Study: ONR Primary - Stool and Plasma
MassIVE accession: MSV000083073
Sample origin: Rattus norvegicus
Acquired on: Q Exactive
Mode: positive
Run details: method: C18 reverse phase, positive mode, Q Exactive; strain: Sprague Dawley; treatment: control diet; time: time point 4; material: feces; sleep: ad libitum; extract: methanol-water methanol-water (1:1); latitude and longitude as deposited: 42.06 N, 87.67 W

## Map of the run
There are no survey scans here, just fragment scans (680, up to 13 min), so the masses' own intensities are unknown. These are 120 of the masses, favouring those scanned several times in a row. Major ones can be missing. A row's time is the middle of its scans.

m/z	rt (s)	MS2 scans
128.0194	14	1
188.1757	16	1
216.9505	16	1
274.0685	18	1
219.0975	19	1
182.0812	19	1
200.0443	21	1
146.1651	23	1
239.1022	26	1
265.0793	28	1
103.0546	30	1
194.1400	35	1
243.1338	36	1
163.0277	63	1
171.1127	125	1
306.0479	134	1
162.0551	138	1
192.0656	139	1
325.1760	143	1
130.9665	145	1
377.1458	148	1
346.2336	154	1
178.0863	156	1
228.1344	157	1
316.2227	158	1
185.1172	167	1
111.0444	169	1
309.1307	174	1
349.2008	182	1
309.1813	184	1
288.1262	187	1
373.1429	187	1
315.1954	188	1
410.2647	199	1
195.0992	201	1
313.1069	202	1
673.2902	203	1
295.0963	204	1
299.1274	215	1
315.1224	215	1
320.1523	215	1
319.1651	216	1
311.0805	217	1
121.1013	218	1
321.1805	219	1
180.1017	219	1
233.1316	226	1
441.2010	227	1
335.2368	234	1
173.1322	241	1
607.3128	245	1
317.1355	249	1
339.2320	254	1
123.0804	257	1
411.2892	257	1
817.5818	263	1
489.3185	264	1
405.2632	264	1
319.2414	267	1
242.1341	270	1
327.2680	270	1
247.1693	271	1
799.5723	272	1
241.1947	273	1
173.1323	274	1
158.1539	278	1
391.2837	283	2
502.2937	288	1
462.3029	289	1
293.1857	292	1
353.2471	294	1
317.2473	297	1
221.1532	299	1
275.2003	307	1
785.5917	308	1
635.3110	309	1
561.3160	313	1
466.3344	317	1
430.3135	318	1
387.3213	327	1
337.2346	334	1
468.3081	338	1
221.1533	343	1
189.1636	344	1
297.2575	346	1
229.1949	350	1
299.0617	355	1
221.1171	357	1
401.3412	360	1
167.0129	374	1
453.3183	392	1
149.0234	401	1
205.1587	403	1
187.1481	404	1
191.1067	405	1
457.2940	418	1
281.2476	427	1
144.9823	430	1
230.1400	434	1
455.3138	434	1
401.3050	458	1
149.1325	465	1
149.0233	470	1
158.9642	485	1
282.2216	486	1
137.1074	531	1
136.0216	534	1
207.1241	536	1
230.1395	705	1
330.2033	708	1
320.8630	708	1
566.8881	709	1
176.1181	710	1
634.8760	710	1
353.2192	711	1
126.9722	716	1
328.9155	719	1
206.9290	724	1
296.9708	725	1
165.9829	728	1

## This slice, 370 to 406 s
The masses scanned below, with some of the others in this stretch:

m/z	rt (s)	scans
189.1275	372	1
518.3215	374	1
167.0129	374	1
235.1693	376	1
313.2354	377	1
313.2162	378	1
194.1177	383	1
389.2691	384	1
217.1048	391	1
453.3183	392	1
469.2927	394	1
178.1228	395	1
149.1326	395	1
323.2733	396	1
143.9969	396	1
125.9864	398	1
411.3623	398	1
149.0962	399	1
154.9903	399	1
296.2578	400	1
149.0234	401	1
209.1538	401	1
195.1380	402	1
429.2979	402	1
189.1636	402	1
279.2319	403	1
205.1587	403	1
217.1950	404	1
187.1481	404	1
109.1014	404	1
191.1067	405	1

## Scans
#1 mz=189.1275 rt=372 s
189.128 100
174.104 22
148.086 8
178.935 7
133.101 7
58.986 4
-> Likely formula C13H16O ([M+H]+, ion C13H17O+). Estimated probability 0.75.
Possible structures for C13H16O [M+H]+ (probability): 4-methyl-3,5-bis(prop-2-enyl)phenol, C=CCc1cc(O)cc(CC=C)c1C 0.07; 5-ethenyl-4a-methyl-4,7-dihydro-3H-naphthalen-2-ol, C=CC1=CCC=C2C=C(O)CCC12C 0.04; 4-methoxy-1,2-bis(prop-2-enyl)benzene, C=CCc1ccc(OC)cc1CC=C 0.04; something else 0.85
Fragment ions: 133.101 C10H13+ loss of C3H4O; 174.104 C12H14O+•; 189.128 C13H17O+ precursor

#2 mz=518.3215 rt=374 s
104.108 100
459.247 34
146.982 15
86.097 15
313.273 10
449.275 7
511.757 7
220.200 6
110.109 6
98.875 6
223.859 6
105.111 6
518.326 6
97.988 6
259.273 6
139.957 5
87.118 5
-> Likely the lipid LPC 16:0 (C24H50NO7P, [M+Na]+). Estimated probability 0.70.
Fragment ions: 86.097 C5H12N+; 87.118 C6H15+; 97.988 C3NO3+; 104.108 C5H14NO+; 146.982 C2H5NaO4P+; 518.326 C24H50NNaO7P+ precursor

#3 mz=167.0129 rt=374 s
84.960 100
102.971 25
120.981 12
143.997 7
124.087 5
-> Reads as inorganic or metal-containing ion. Estimated probability 0.80.

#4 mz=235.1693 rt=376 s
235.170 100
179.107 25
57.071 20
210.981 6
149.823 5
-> Likely formula C15H22O2 ([M+H]+, ion C15H23O2+). Estimated probability 0.84.
Possible structures for C15H22O2 [M+H]+ (probability): 3,5-Ditert-butyl-4-hydroxybenzaldehyde, CC(C)(C)c1cc(C=O)cc(C(C)(C)C)c1O 0.34; 3,5-Di-tert-butylsalicylaldehyde, CC(C)(C)c1cc(C=O)c(O)c(C(C)(C)C)c1 0.10; 1-(4-butoxyphenyl)pentan-1-one, CCCCOc1ccc(C(=O)CCCC)cc1 0.05; something else 0.51
Fragment ions: 57.071 C4H9+ loss of C11H14O2; 179.107 C11H15O2+ loss of C4H8; 235.170 C15H23O2+ precursor

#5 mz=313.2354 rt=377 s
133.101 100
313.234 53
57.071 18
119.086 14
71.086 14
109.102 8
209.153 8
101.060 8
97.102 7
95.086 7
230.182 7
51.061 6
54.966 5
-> By mass alone: 109.102 C8H13+, 101.060 C5H9O2+, 97.102 C7H13+, 95.086 C7H11+.

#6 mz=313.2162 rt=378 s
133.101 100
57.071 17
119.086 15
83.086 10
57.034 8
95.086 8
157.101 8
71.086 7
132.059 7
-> Ion formula C21H29O2+; adduct and structure open. Estimated probability 1.00.
Possible structures for C21H28O2 [M+H]+ (probability): CC(=O)OC1CCC2C3CCc4cc(C)ccc4C3CCC12C 0.12; CC(=O)OC1CCC2C3CCc4c(C)cccc4C3CCC12C 0.08; something else 0.80
Fragment ions: 57.034 C3H5O+; 57.071 C4H9+; 71.086 C5H11+; 83.086 C6H11+; 95.086 C7H11+; 119.086 C9H11+ loss of C12H18O2; 133.101 C10H13+ loss of C11H16O2; 157.101 C12H13+ loss of C9H16O2

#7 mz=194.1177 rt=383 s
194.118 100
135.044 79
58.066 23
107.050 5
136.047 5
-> Tentatively (4-carboxyphenyl)methyl-trimethylazanium, C[N+](C)(C)Cc1ccc(C(=O)O)cc1 (C11H16NO2, [M]+). Estimated probability 0.58.
Possible structures for C11H16NO2 [M]+ (probability): (4-carboxyphenyl)methyl-trimethylazanium, C[N+](C)(C)Cc1ccc(C(=O)O)cc1 0.58; (3-carboxyphenyl)methyl-trimethylazanium, C[N+](C)(C)Cc1cccc(C(=O)O)c1 0.06; something else 0.36
Fragment ions: 58.066 C3H8N+ loss of C8H8O2; 107.050 C7H7O+ loss of C4H9NO; 135.044 C8H7O2+ loss of C3H9N; 194.118 C11H16NO2+ precursor

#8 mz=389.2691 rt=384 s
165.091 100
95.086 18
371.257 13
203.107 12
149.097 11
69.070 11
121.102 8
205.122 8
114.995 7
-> Ion formula C24H37O4+; adduct and structure open. Estimated probability 1.00. Likely class: Prenol lipids.
Fragment ions: 69.070 C5H9+; 95.086 C7H11+; 121.102 C9H13+; 149.097 C10H13O+; 165.091 C10H13O2+; 203.107 C13H15O2+ loss of C11H22O2; 205.122 C13H17O2+ loss of C11H20O2

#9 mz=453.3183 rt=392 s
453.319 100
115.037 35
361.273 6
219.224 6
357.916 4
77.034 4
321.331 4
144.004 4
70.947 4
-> Best ion formula, uncertain: C24H46NaO6+. Estimated probability 0.62.
Possible structures for C24H46O6 [M+Na]+ (probability): Sorbitan stearate, CCCCCCCCCCCCCCCCCC(=O)OCC(O)C1OCC(O)C1O 0.49; something else 0.51
Fragment ions: 115.037 C3H8NaO3+; 361.273 C21H38NaO3+ loss of C3H8O3; 453.319 C24H46NaO6+ precursor

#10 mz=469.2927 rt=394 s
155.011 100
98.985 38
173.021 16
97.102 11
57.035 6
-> Tentatively the lipid LPG O-16:1 (C22H45O8P, [M+H]+). Estimated probability 0.69.
Fragment ions: 97.102 C7H13+; 98.985 H4O4P+; 155.011 C3H8O5P+; 173.021 C3H10O6P+

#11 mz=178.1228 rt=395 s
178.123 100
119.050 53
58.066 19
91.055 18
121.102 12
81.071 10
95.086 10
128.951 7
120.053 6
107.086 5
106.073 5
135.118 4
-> Likely formula C11H16NO ([M]+, ion C11H16NO+). Estimated probability 0.85.
Possible structures for C11H16NO [M]+ (probability): (2-formylphenyl)methyl-trimethylazanium, C[N+](C)(C)Cc1ccccc1C=O 0.35; trimethyl(phenacyl)azanium, C[N+](C)(C)CC(=O)c1ccccc1 0.14; (3-formylphenyl)methyl-trimethylazanium, C[N+](C)(C)Cc1cccc(C=O)c1 0.12; (4-formylphenyl)methyl-trimethylazanium, C[N+](C)(C)Cc1ccc(C=O)cc1 0.10; something else 0.29
Fragment ions: 58.066 C3H8N+ loss of C8H8O; 81.071 C6H9+ loss of C5H7NO; 91.055 C7H7+ loss of C4H9NO; 95.086 C7H11+ loss of C4H5NO; 107.086 C8H11+ loss of C3H5NO; 119.050 C8H7O+ loss of C3H9N; 121.102 C9H13+ loss of C2H3NO; 135.118 C10H15+ loss of HNCO; 178.123 C11H16NO+ precursor

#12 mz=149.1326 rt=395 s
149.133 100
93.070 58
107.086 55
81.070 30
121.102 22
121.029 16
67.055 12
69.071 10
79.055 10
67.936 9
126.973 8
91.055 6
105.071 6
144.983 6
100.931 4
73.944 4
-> Ion formula C11H17+; adduct and structure open. Estimated probability 1.00.
Fragment ions: 67.055 C5H7+ loss of C6H10; 69.071 C5H9+ loss of C6H8; 79.055 C6H7+ loss of C5H10; 81.070 C6H9+ loss of C5H8; 91.055 C7H7+ loss of C4H10; 93.070 C7H9+ loss of C4H8; 105.071 C8H9+ loss of C3H8; 107.086 C8H11+ loss of C3H6; 121.102 C9H13+ loss of C2H4; 149.133 C11H17+ precursor

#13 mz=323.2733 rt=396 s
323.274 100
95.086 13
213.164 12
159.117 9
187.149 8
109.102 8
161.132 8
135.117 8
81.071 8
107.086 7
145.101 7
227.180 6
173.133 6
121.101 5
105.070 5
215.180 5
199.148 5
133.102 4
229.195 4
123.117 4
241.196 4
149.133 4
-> Ion formula C24H35+; adduct and structure open. Estimated probability 0.94.
Fragment ions: 81.071 C6H9+; 95.086 C7H11+; 105.070 C8H9+; 107.086 C8H11+; 109.102 C8H13+; 121.101 C9H13+; 123.117 C9H15+; 133.102 C10H13+ loss of C14H22; 135.117 C10H15+ loss of C14H20; 145.101 C11H13+ loss of C13H22; 149.133 C11H17+ loss of C13H18; 159.117 C12H15+ loss of C12H20; 161.132 C12H17+ loss of C12H18; 173.133 C13H17+ loss of C11H18; 187.149 C14H19+ loss of C10H16; 199.148 C15H19+ loss of C9H16; 213.164 C16H21+ loss of C8H14; 215.180 C16H23+ loss of C8H12; 227.180 C17H23+ loss of C7H12; 229.195 C17H25+ loss of C7H10; 241.196 C18H25+ loss of C6H10; 323.274 C24H35+ precursor

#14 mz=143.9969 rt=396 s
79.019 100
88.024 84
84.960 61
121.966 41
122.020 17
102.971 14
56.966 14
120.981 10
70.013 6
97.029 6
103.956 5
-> By mass alone: 97.029 C5H5O2+, 79.019 C5H3O+.

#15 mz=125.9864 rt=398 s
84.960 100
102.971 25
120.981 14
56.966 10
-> Reads as calcium adduct ion (CaC3H4NO2+). Estimated probability 0.65.

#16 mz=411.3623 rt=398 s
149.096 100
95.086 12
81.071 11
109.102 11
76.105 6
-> Best ion formula, uncertain: C29H47O+. Estimated probability 0.76.
Fragment ions: 81.071 C6H9+; 95.086 C7H11+; 109.102 C8H13+; 149.096 C10H13O+

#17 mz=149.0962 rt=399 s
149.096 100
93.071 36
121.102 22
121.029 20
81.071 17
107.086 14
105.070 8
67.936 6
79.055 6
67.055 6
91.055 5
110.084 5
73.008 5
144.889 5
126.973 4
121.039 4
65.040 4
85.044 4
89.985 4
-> Ion formula C10H13O+; adduct and structure open. Estimated probability 1.00.
Fragment ions: 65.040 C5H5+ loss of C5H8O; 67.055 C5H7+ loss of C5H6O; 79.055 C6H7+ loss of C4H6O; 81.071 C6H9+ loss of C4H4O; 91.055 C7H7+ loss of C3H6O; 93.071 C7H9+ loss of C3H4O; 105.070 C8H9+ loss of C2H4O; 107.086 C8H11+ loss of C2H2O; 121.102 C9H13+ loss of CO; 149.096 C10H13O+ precursor

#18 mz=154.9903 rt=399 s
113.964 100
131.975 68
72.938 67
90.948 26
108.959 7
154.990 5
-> Reads as inorganic or metal-containing ion. Estimated probability 0.80.

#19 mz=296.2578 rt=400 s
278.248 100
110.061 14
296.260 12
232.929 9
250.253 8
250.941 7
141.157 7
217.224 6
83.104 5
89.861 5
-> Ion formula C18H34NO2+; adduct and structure open. Estimated probability 0.99.
Fragment ions: 110.061 C6H8NO+ loss of C12H26O; 250.253 C17H32N+ loss of CH2O2; 278.248 C18H32NO+ loss of H2O; 296.260 C18H34NO2+ precursor

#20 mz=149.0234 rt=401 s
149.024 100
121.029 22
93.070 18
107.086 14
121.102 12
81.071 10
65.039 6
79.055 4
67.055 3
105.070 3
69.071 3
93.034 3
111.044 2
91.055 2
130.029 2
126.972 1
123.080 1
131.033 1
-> Ion formula C8H5O3+; adduct and structure open.

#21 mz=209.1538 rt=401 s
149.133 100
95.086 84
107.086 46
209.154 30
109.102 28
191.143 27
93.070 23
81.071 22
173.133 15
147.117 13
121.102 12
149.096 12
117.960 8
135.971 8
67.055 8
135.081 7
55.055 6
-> Ion formula C13H21O2+; adduct and structure open. Estimated probability 1.00.
Fragment ions: 55.055 C4H7+ loss of C9H14O2; 67.055 C5H7+ loss of C8H14O2; 81.071 C6H9+ loss of C7H12O2; 93.070 C7H9+ loss of C6H12O2; 95.086 C7H11+ loss of C6H10O2; 107.086 C8H11+ loss of C5H10O2; 109.102 C8H13+ loss of C5H8O2; 121.102 C9H13+ loss of C4H8O2; 135.081 C9H11O+ loss of C4H10O; 147.117 C11H15+ loss of C2H6O2; 149.096 C10H13O+ loss of C3H8O; 149.133 C11H17+ loss of C2H4O2; 173.133 C13H17+ loss of 2 H2O; 191.143 C13H19O+ loss of H2O; 209.154 C13H21O2+ precursor

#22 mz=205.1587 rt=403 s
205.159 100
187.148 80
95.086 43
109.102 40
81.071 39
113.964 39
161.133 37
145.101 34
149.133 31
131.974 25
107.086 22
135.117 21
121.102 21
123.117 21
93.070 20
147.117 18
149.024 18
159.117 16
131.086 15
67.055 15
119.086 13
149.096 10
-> Ion formula C14H21O+; adduct and structure open. Estimated probability 1.00.
Fragment ions: 67.055 C5H7+ loss of C9H14O; 81.071 C6H9+ loss of C8H12O; 93.070 C7H9+ loss of C7H12O; 95.086 C7H11+ loss of C7H10O; 107.086 C8H11+ loss of C6H10O; 109.102 C8H13+ loss of C6H8O; 119.086 C9H11+ loss of C5H10O; 121.102 C9H13+ loss of C5H8O; 123.117 C9H15+ loss of C5H6O; 131.086 C10H11+ loss of C4H10O; 135.117 C10H15+ loss of C4H6O; 145.101 C11H13+ loss of C3H8O; 147.117 C11H15+ loss of C3H6O; 149.096 C10H13O+ loss of C4H8; 149.133 C11H17+ loss of C3H4O; 159.117 C12H15+ loss of C2H6O; 161.133 C12H17+ loss of C2H4O; 187.148 C14H19+ loss of H2O; 205.159 C14H21O+ precursor

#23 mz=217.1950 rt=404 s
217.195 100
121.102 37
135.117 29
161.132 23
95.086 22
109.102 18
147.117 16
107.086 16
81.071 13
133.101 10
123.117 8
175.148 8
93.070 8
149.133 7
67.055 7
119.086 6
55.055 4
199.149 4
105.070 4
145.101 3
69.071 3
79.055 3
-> Ion formula C16H25+; adduct and structure open. Estimated probability 1.00.
Fragment ions: 55.055 C4H7+ loss of C12H18; 67.055 C5H7+ loss of C11H18; 69.071 C5H9+ loss of C11H16; 79.055 C6H7+ loss of C10H18; 81.071 C6H9+ loss of C10H16; 93.070 C7H9+ loss of C9H16; 95.086 C7H11+ loss of C9H14; 105.070 C8H9+ loss of C8H16; 107.086 C8H11+ loss of C8H14; 109.102 C8H13+ loss of C8H12; 119.086 C9H11+ loss of C7H14; 121.102 C9H13+ loss of C7H12; 123.117 C9H15+ loss of C7H10; 133.101 C10H13+ loss of C6H12; 135.117 C10H15+ loss of C6H10; 145.101 C11H13+ loss of C5H12; 147.117 C11H15+ loss of C5H10; 149.133 C11H17+ loss of C5H8; 161.132 C12H17+ loss of C4H8; 175.148 C13H19+ loss of C3H6; 217.195 C16H25+ precursor

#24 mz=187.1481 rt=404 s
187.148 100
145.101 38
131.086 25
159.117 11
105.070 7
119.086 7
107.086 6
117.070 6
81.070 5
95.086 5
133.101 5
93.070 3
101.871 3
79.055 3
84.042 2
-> Ion formula C14H19+; adduct and structure open. Estimated probability 1.00.
Fragment ions: 79.055 C6H7+ loss of C8H12; 81.070 C6H9+ loss of C8H10; 93.070 C7H9+ loss of C7H10; 95.086 C7H11+ loss of C7H8; 105.070 C8H9+ loss of C6H10; 107.086 C8H11+ loss of C6H8; 117.070 C9H9+ loss of C5H10; 119.086 C9H11+ loss of C5H8; 131.086 C10H11+ loss of C4H8; 133.101 C10H13+ loss of C4H6; 145.101 C11H13+ loss of C3H6; 159.117 C12H15+ loss of C2H4; 187.148 C14H19+ precursor

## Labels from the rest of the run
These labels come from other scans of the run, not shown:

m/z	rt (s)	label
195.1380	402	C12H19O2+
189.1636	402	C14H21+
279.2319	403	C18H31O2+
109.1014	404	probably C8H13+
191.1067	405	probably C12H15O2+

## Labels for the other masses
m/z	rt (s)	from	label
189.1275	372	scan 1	probably C13H16O [M+H]+
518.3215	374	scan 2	likely LPC 16:0, C24H50NO7P [M+Na]+
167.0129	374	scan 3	probably an inorganic or metal-containing ion
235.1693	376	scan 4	probably C15H22O2 [M+H]+
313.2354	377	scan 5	unknown
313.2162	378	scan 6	C21H29O2+
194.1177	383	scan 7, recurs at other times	tentatively (4-carboxyphenyl)methyl-trimethylazanium, C11H16NO2 [M]+, usually a lab contaminant (perhaps background, or a peak's tail)
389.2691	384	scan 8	C24H37O4+
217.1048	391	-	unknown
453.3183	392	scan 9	tentatively C24H46NaO6+
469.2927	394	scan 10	tentatively LPG O-16:1, C22H45O8P [M+H]+
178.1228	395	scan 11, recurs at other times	probably C11H16NO [M]+ (perhaps background, or a peak's tail)
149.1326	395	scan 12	C11H17+
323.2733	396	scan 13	C24H35+
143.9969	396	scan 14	unknown
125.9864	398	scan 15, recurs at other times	probably a calcium adduct ion (perhaps background, or a peak's tail)
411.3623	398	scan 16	tentatively C29H47O+
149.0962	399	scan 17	C10H13O+
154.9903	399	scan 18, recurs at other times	probably an inorganic or metal-containing ion (perhaps background, or a peak's tail)
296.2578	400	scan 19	C18H34NO2+
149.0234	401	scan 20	probably C8H5O3+
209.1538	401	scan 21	C13H21O2+
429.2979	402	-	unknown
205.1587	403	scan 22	C14H21O+
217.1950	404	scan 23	C16H25+
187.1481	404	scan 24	C14H19+